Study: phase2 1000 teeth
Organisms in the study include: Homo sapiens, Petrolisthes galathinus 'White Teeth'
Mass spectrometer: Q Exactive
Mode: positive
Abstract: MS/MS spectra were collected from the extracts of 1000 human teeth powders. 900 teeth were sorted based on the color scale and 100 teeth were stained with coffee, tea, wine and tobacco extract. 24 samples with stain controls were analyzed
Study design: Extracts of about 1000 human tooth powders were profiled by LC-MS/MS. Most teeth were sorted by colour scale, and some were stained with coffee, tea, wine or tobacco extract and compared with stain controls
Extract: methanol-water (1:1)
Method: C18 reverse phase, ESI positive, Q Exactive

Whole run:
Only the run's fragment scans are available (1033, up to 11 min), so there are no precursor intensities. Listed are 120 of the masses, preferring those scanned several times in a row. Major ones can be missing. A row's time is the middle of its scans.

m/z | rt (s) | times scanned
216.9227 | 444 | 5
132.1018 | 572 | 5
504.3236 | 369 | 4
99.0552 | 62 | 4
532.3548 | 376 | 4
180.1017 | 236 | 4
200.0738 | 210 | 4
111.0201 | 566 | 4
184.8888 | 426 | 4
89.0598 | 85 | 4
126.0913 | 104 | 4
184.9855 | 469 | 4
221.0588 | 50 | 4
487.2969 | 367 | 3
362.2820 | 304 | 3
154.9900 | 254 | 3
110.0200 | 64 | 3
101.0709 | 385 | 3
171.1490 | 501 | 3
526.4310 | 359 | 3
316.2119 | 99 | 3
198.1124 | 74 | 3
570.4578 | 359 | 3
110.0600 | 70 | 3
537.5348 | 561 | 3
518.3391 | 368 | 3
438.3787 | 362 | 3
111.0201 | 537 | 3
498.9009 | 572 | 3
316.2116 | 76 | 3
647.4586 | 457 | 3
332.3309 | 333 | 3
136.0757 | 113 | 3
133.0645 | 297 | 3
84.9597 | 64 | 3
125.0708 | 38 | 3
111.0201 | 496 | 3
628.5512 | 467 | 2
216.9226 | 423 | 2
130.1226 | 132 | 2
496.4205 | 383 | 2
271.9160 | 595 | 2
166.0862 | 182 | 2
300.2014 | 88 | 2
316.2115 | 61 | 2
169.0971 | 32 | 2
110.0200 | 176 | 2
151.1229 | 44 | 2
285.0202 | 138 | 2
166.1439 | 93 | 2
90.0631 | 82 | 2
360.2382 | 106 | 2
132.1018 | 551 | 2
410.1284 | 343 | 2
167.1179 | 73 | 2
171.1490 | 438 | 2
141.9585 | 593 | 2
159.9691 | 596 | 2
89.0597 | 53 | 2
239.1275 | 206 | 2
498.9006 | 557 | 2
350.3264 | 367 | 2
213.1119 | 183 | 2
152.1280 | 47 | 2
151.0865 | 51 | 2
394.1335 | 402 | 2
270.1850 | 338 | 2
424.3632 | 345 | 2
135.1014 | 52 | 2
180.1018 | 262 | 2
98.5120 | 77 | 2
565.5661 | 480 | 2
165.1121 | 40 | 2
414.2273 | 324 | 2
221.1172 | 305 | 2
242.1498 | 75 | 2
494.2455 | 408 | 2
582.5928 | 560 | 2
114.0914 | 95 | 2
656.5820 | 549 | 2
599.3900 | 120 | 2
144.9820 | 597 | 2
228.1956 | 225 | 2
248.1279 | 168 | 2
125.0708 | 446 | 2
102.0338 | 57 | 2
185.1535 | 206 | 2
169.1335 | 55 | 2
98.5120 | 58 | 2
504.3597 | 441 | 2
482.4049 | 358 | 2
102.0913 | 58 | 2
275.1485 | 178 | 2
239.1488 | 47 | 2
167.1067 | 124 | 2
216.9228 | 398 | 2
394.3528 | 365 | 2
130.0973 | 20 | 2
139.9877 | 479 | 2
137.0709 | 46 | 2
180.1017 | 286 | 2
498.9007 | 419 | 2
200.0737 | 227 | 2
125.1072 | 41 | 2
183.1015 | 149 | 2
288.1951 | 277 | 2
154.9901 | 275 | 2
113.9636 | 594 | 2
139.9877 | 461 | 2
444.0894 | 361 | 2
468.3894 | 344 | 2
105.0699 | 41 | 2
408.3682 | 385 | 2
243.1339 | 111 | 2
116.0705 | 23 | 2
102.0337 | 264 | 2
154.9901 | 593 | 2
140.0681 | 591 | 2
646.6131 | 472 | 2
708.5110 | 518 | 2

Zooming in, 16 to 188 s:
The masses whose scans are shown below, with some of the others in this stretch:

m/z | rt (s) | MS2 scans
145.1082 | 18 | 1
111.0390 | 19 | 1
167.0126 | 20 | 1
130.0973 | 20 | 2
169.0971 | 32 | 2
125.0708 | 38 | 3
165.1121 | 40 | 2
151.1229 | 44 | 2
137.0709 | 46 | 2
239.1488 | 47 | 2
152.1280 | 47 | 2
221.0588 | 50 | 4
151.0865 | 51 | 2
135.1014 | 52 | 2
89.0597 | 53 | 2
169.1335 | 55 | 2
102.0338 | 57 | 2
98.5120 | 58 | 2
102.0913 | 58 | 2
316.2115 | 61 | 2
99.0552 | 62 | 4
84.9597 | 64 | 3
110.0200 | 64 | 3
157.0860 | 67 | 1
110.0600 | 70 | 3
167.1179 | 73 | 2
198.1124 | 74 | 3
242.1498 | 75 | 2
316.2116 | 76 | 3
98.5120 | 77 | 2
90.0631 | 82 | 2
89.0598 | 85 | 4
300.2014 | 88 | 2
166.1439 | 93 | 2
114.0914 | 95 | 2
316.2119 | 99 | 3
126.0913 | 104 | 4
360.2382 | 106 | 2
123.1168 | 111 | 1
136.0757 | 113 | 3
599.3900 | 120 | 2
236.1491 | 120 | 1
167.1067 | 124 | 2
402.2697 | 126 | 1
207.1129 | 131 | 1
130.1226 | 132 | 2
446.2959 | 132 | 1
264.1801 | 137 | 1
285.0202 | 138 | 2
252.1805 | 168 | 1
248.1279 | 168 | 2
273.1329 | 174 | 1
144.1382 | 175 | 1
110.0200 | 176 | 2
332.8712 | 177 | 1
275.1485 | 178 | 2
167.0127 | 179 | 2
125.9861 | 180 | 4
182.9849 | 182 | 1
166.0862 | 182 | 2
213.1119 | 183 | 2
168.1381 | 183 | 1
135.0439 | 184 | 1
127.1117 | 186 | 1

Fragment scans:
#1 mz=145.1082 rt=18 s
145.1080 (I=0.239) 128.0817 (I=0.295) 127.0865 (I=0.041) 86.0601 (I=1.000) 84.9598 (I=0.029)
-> Likely 4-guanidinobutanamide, NC(=O)CCCN=C(N)N (C5H12N4O, [M+H]+).
Peak assignments: m/z 145.1080 precursor; m/z 128.0817 C5H10N3O+ (loss of NH3); m/z 86.0601 C4H8NO+ (loss of CH5N3)
Structure candidates for C5H12N4O [M+H]+, most likely first: 4-guanidinobutanamide, NC(=O)CCCN=C(N)N: 0.86; 4-(hydrazinylmethylideneamino)butanamide, NN=CNCCCC(N)=O: 0.04; other: 0.10

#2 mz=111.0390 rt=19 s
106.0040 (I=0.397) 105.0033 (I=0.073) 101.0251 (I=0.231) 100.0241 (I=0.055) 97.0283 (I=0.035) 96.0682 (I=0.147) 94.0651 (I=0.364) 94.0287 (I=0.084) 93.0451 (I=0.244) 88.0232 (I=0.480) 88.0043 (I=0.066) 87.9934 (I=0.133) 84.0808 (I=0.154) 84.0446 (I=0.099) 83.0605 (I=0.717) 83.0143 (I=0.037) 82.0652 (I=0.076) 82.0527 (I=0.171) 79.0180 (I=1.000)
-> No confident match or formula.

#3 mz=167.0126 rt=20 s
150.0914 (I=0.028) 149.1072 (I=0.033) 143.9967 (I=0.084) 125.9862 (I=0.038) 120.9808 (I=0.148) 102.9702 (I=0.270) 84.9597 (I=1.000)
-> Likely inorganic or metal-containing ion.

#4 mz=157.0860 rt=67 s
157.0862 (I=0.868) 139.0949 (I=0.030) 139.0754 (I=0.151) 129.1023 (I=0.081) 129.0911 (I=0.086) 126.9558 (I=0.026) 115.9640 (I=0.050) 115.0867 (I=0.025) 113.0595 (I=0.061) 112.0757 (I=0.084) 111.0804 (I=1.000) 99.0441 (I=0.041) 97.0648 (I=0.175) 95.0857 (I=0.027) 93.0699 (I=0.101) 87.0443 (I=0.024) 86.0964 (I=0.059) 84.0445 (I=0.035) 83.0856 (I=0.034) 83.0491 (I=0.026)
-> Ion formula C8H13O3+; adduct and structure open.
Peak assignments: m/z 157.0862 precursor; m/z 139.0754 C8H11O2+ (loss of H2O); m/z 129.0911 C7H13O2+ (loss of CO); m/z 113.0595 C6H9O2+ (loss of C2H4O); m/z 111.0804 C7H11O+ (loss of CH2O2); m/z 99.0441 C5H7O2+ (loss of C3H6O); m/z 97.0648 C6H9O+ (loss of C2H4O2); m/z 93.0699 C7H9+ (loss of CH2O2 + H2O)

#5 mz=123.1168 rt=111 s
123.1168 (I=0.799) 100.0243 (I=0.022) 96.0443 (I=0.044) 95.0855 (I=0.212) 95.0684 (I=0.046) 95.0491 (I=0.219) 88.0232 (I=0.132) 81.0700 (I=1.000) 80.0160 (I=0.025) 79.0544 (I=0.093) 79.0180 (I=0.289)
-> Ion formula C9H15+; adduct and structure open.
Peak assignments: m/z 123.1168 precursor; m/z 95.0855 C7H11+ (loss of C2H4); m/z 81.0700 C6H9+ (loss of C3H6); m/z 79.0544 C6H7+ (loss of C3H8)

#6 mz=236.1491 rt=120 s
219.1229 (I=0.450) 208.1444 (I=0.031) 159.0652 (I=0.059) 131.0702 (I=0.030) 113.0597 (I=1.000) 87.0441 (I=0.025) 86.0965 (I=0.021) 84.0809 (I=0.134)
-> Ion formula C10H22NO5+; adduct and structure open.
Peak assignments: m/z 219.1229 C10H19O5+ (loss of NH3); m/z 159.0652 C7H11O4+; m/z 113.0597 C6H9O2+

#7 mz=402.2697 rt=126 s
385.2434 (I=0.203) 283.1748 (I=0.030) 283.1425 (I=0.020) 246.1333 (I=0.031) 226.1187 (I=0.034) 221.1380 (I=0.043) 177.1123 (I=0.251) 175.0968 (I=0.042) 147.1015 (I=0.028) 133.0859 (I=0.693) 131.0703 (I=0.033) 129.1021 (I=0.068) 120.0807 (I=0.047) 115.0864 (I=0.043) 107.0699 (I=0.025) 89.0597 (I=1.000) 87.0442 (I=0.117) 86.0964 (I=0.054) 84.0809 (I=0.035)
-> C17H40NO9+; most likely C17H36O9 as [M+NH4]+. No structure assigned.
Peak assignments: m/z 385.2434 C17H37O9+ (loss of NH3); m/z 221.1380 C10H21O5+; m/z 177.1123 C8H17O4+; m/z 175.0968 C8H15O4+; m/z 133.0859 C6H13O3+; m/z 89.0597 C4H9O2+; m/z 87.0442 C4H7O2+
Structure candidates for C17H36O9 [M+NH4]+, most likely first: COCCOCCOCCOCCOCCOCCOCCOCCO: 0.23; OCCOCCOCCOCCCOCCOCCOCCOCCO (in silico): 0.06; OCCOCCOCCCOCCOCCOCCOCCOCCO (in silico): 0.03; other: 0.68

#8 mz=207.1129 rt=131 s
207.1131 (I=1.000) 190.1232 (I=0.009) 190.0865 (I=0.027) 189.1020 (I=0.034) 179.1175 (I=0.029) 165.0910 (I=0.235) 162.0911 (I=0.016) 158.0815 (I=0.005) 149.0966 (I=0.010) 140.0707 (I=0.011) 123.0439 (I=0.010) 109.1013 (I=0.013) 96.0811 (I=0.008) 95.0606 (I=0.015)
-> C11H15N2O2+; most likely C11H14N2O2 as [M+H]+. No structure assigned.
Peak assignments: m/z 207.1131 precursor; m/z 190.0865 C11H12NO2+ (loss of NH3); m/z 189.1020 C11H13N2O+ (loss of H2O); m/z 179.1175 C10H15N2O+ (loss of CO); m/z 165.0910 C10H13O2+ (loss of CH2N2); m/z 162.0911 C10H12NO+ (loss of CH3NO); m/z 149.0966 C10H13O+ (loss of CH2N2O); m/z 140.0707 C7H10NO2+ (loss of C4H5N); m/z 123.0439 C7H7O2+ (loss of C4H8N2); m/z 109.1013 C8H13+ (loss of C3H2N2O2); m/z 95.0606 C5H7N2+ (loss of C6H8O2)
Structure candidates for C11H14N2O2 [M+H]+, most likely first: 3-diazo-1,8,8-trimethylbicyclo[3.2.1]octane-2,4-dione, CC12CCC(C(=O)C(=[N+]=[N-])C1=O)C2(C)C: 0.09; 1-(2-diazoacetyl)-3,3-dimethylbicyclo[2.2.1]heptan-2-one, CC1(C)C(=O)C2(C(=O)C=[N+]=[N-])CCC1C2: 0.03; other: 0.88

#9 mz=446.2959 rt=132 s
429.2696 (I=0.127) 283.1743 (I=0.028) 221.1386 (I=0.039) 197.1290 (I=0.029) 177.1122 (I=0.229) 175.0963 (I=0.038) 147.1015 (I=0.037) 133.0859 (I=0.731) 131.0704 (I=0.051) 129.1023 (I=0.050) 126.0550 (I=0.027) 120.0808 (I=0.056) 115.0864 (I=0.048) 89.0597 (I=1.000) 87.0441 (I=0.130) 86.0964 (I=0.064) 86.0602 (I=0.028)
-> C19H44NO10+; most likely C19H40O10 as [M+NH4]+. No structure assigned.
Peak assignments: m/z 429.2696 C19H41O10+ (loss of NH3); m/z 177.1122 C8H17O4+; m/z 133.0859 C6H13O3+; m/z 131.0704 C6H11O3+; m/z 89.0597 C4H9O2+; m/z 87.0441 C4H7O2+
Structure candidates for C19H40O10 [M+NH4]+, most likely first: CC(O)COCCOCCOCCOCCOCCOCCOCCOCCO: 0.27; CC(CO)OCCOCCOCCOCCOCCOCCOCCOCCO (in silico): 0.09; nonaethylene glycol monomethyl ether, COCCOCCOCCOCCOCCOCCOCCOCCOCCO: 0.07; OCCCOCCOCCOCCOCCOCCOCCOCCOCCO (in silico): 0.04; other: 0.53

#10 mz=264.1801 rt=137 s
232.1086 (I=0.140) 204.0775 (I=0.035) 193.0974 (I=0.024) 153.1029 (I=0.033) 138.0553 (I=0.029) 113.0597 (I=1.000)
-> Ion formula C12H26NO5+; adduct and structure open.
Peak assignments: m/z 113.0597 C6H9O2+

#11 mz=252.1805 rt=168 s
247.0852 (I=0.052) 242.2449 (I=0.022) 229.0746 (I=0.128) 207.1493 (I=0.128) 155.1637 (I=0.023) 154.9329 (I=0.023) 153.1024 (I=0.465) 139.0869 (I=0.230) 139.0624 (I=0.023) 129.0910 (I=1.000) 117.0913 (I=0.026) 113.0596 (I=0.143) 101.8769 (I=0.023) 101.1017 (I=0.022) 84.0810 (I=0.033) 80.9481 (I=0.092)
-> C11H26NO5+; most likely C11H22O5 as [M+NH4]+. No structure assigned.
Peak assignments: m/z 129.0910 C7H13O2+; m/z 113.0596 C6H9O2+
Structure candidates for C11H22O5 [M+NH4]+, most likely first: 2-[2-(2-hydroxyethoxy)ethoxy]ethyl 2-methylbutanoate, CCC(C)C(=O)OCCOCCOCCO: 0.21; CC(C)CC(=O)OCCOCCOCCO (in silico): 0.08; 2-[2-(2-hydroxyethoxy)ethoxy]ethyl pentanoate, CCCCC(=O)OCCOCCOCCO: 0.07; other: 0.64

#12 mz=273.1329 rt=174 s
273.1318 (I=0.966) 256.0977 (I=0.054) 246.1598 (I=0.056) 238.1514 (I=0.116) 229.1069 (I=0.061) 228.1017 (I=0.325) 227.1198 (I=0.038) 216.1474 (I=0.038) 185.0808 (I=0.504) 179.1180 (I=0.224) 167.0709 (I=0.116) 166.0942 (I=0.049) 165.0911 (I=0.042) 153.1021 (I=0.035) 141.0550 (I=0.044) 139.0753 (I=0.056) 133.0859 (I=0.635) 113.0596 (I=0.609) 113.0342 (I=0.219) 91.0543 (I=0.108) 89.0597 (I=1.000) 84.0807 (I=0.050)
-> Ion formula probably C13H21O6+. Another ion of the same compound would help confirm this.
Peak assignments: m/z 273.1318 precursor; m/z 185.0808 C9H13O4+ (loss of C4H8O2); m/z 167.0709 C9H11O3+ (loss of C4H10O3); m/z 165.0911 C10H13O2+ (loss of C3H8O4); m/z 141.0550 C7H9O3+ (loss of C6H12O3); m/z 139.0753 C8H11O2+ (loss of C5H10O4); m/z 133.0859 C6H13O3+ (loss of C7H8O3); m/z 113.0596 C6H9O2+ (loss of C7H12O4); m/z 91.0543 C7H7+ (loss of C6H14O6); m/z 89.0597 C4H9O2+ (loss of C9H12O4)

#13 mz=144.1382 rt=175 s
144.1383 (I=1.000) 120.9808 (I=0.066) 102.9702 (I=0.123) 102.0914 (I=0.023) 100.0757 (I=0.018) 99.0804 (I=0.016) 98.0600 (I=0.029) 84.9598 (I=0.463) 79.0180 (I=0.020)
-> Ion formula C8H18NO+; adduct and structure open. A better scan would help confirm this.

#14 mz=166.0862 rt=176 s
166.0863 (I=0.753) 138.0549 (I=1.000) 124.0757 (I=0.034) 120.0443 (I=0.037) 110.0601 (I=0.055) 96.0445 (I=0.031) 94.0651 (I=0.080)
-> [M+H]+ of C9H11NO2; best candidate, uncertain: benzocaine, CCOC(=O)c1ccc(N)cc1.
Peak assignments: m/z 166.0863 precursor; m/z 138.0549 C7H8NO2+ (loss of C2H4); m/z 110.0601 C6H8NO+ (loss of C3H4O); m/z 94.0651 C6H8N+ (loss of C3H4O2)
Structure candidates for C9H11NO2 [M+H]+, most likely first: benzocaine, CCOC(=O)c1ccc(N)cc1: 0.67; Ethyl 3-aminobenzoate, CCOC(=O)c1cccc(N)c1: 0.10; other: 0.23

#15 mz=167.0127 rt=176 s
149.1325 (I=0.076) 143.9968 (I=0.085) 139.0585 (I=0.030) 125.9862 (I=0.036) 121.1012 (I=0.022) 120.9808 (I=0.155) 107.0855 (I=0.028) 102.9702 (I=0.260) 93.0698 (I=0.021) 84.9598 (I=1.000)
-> Likely inorganic or metal-containing ion.

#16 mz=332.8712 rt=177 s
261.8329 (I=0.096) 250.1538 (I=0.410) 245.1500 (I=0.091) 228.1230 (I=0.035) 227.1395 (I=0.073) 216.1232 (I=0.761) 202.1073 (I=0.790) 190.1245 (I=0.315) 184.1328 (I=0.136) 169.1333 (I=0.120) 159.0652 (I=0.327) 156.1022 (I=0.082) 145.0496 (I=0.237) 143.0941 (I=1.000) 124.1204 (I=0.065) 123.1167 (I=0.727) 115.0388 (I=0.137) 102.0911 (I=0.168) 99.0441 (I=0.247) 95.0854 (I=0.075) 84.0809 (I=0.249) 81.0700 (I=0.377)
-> Small ions: 123.1167 C9H15+, 115.0388 C5H7O3+, 102.0911 C5H12NO+, 99.0441 C5H7O2+, 95.0854 C7H11+, 84.0809 C5H10N+, 81.0700 C6H9+.

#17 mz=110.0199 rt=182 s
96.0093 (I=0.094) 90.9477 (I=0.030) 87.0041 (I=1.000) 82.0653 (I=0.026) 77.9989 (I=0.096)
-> Likely inorganic or metal-containing ion. A better scan would help confirm this.

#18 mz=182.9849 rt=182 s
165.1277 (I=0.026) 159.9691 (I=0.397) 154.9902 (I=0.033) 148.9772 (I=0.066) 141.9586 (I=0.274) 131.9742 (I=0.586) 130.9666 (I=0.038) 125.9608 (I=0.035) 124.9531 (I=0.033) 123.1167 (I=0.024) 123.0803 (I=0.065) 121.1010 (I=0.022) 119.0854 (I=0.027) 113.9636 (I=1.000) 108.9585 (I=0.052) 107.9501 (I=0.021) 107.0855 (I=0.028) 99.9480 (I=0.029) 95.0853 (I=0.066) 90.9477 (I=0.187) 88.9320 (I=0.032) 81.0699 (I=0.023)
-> Likely inorganic or metal-containing ion.

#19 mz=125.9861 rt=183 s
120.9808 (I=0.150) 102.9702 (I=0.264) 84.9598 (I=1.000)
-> Likely calcium adduct ion: CaC3H4NO2+.

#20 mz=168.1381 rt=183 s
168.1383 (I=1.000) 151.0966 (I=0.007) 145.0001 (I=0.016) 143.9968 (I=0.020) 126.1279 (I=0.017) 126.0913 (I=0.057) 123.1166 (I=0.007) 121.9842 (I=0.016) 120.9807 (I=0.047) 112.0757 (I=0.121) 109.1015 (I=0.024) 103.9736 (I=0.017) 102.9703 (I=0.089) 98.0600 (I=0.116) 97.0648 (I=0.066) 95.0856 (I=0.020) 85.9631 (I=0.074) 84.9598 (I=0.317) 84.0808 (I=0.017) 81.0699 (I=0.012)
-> Ion formula C10H18NO+; adduct and structure open. A better scan would help confirm this.

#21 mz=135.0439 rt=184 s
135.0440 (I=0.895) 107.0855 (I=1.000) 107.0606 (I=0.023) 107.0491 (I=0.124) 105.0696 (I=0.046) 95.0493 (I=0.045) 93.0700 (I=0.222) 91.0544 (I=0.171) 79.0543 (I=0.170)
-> Ion formula C8H7O2+; adduct and structure open.

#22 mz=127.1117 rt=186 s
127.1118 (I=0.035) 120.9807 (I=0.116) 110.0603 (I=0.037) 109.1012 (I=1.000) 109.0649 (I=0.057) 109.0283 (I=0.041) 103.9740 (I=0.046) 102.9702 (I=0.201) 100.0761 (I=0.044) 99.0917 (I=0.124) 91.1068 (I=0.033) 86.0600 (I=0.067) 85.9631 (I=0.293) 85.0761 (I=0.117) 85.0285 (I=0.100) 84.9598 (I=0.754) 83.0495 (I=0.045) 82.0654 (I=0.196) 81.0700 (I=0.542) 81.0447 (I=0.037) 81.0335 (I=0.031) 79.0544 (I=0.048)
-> Ion formula C8H15O+; adduct and structure open.

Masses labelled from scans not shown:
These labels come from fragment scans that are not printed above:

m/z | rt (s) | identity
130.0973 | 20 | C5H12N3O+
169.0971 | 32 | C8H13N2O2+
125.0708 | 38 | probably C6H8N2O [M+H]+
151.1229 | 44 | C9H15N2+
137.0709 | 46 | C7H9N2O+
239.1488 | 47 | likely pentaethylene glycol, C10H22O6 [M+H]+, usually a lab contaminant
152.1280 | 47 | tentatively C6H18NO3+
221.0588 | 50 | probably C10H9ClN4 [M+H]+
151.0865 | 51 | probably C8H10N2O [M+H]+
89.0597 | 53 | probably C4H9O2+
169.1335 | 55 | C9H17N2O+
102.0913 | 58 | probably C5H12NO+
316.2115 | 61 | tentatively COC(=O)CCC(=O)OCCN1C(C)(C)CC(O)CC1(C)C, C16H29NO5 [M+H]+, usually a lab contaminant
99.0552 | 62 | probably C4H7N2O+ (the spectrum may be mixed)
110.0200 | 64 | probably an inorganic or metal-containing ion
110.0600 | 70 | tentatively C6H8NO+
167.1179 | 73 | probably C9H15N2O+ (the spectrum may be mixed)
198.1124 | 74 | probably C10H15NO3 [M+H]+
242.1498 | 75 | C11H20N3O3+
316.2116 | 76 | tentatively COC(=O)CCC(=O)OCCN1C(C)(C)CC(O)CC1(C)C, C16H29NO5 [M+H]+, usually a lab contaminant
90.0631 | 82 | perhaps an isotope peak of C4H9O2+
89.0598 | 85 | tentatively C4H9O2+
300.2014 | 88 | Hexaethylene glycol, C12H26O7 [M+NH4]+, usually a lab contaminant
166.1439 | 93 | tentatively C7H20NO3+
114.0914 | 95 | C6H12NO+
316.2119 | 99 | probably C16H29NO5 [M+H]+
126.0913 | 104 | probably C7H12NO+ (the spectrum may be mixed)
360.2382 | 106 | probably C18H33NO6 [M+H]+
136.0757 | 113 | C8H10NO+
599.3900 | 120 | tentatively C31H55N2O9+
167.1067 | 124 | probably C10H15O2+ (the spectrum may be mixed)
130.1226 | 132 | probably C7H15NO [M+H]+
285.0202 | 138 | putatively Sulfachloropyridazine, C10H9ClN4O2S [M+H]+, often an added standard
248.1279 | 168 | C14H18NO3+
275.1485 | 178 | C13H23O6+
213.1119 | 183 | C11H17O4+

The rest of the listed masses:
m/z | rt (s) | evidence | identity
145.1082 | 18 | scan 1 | likely 4-guanidinobutanamide, C5H12N4O [M+H]+
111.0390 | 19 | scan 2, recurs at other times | no label (perhaps background, or a peak's tail)
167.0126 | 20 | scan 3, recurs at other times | probably an inorganic or metal-containing ion (perhaps background, or a peak's tail)
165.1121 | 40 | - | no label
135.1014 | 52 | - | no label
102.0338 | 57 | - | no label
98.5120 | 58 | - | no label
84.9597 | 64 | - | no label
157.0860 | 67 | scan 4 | C8H13O3+
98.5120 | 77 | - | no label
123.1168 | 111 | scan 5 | C9H15+
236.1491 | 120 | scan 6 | C10H22NO5+
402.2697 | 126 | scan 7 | probably C17H36O9 [M+NH4]+
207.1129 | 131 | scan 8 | probably C11H14N2O2 [M+H]+
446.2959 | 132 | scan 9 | probably C19H40O10 [M+NH4]+
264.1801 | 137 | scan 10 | C12H26NO5+
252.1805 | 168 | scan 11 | probably C11H22O5 [M+NH4]+
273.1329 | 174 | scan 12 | tentatively C13H21O6+
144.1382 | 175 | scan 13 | probably C8H18NO+
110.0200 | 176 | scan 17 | probably an inorganic or metal-containing ion
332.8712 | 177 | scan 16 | no label
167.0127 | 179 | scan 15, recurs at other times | probably an inorganic or metal-containing ion (perhaps background, or a peak's tail)
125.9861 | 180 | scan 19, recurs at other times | probably a calcium adduct ion (perhaps background, or a peak's tail)
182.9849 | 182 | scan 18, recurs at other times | probably an inorganic or metal-containing ion (perhaps background, or a peak's tail)
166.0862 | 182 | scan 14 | tentatively benzocaine, C9H11NO2 [M+H]+
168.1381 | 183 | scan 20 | probably C10H18NO+
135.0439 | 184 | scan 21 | probably C8H7O2+
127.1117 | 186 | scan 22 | probably C8H15O+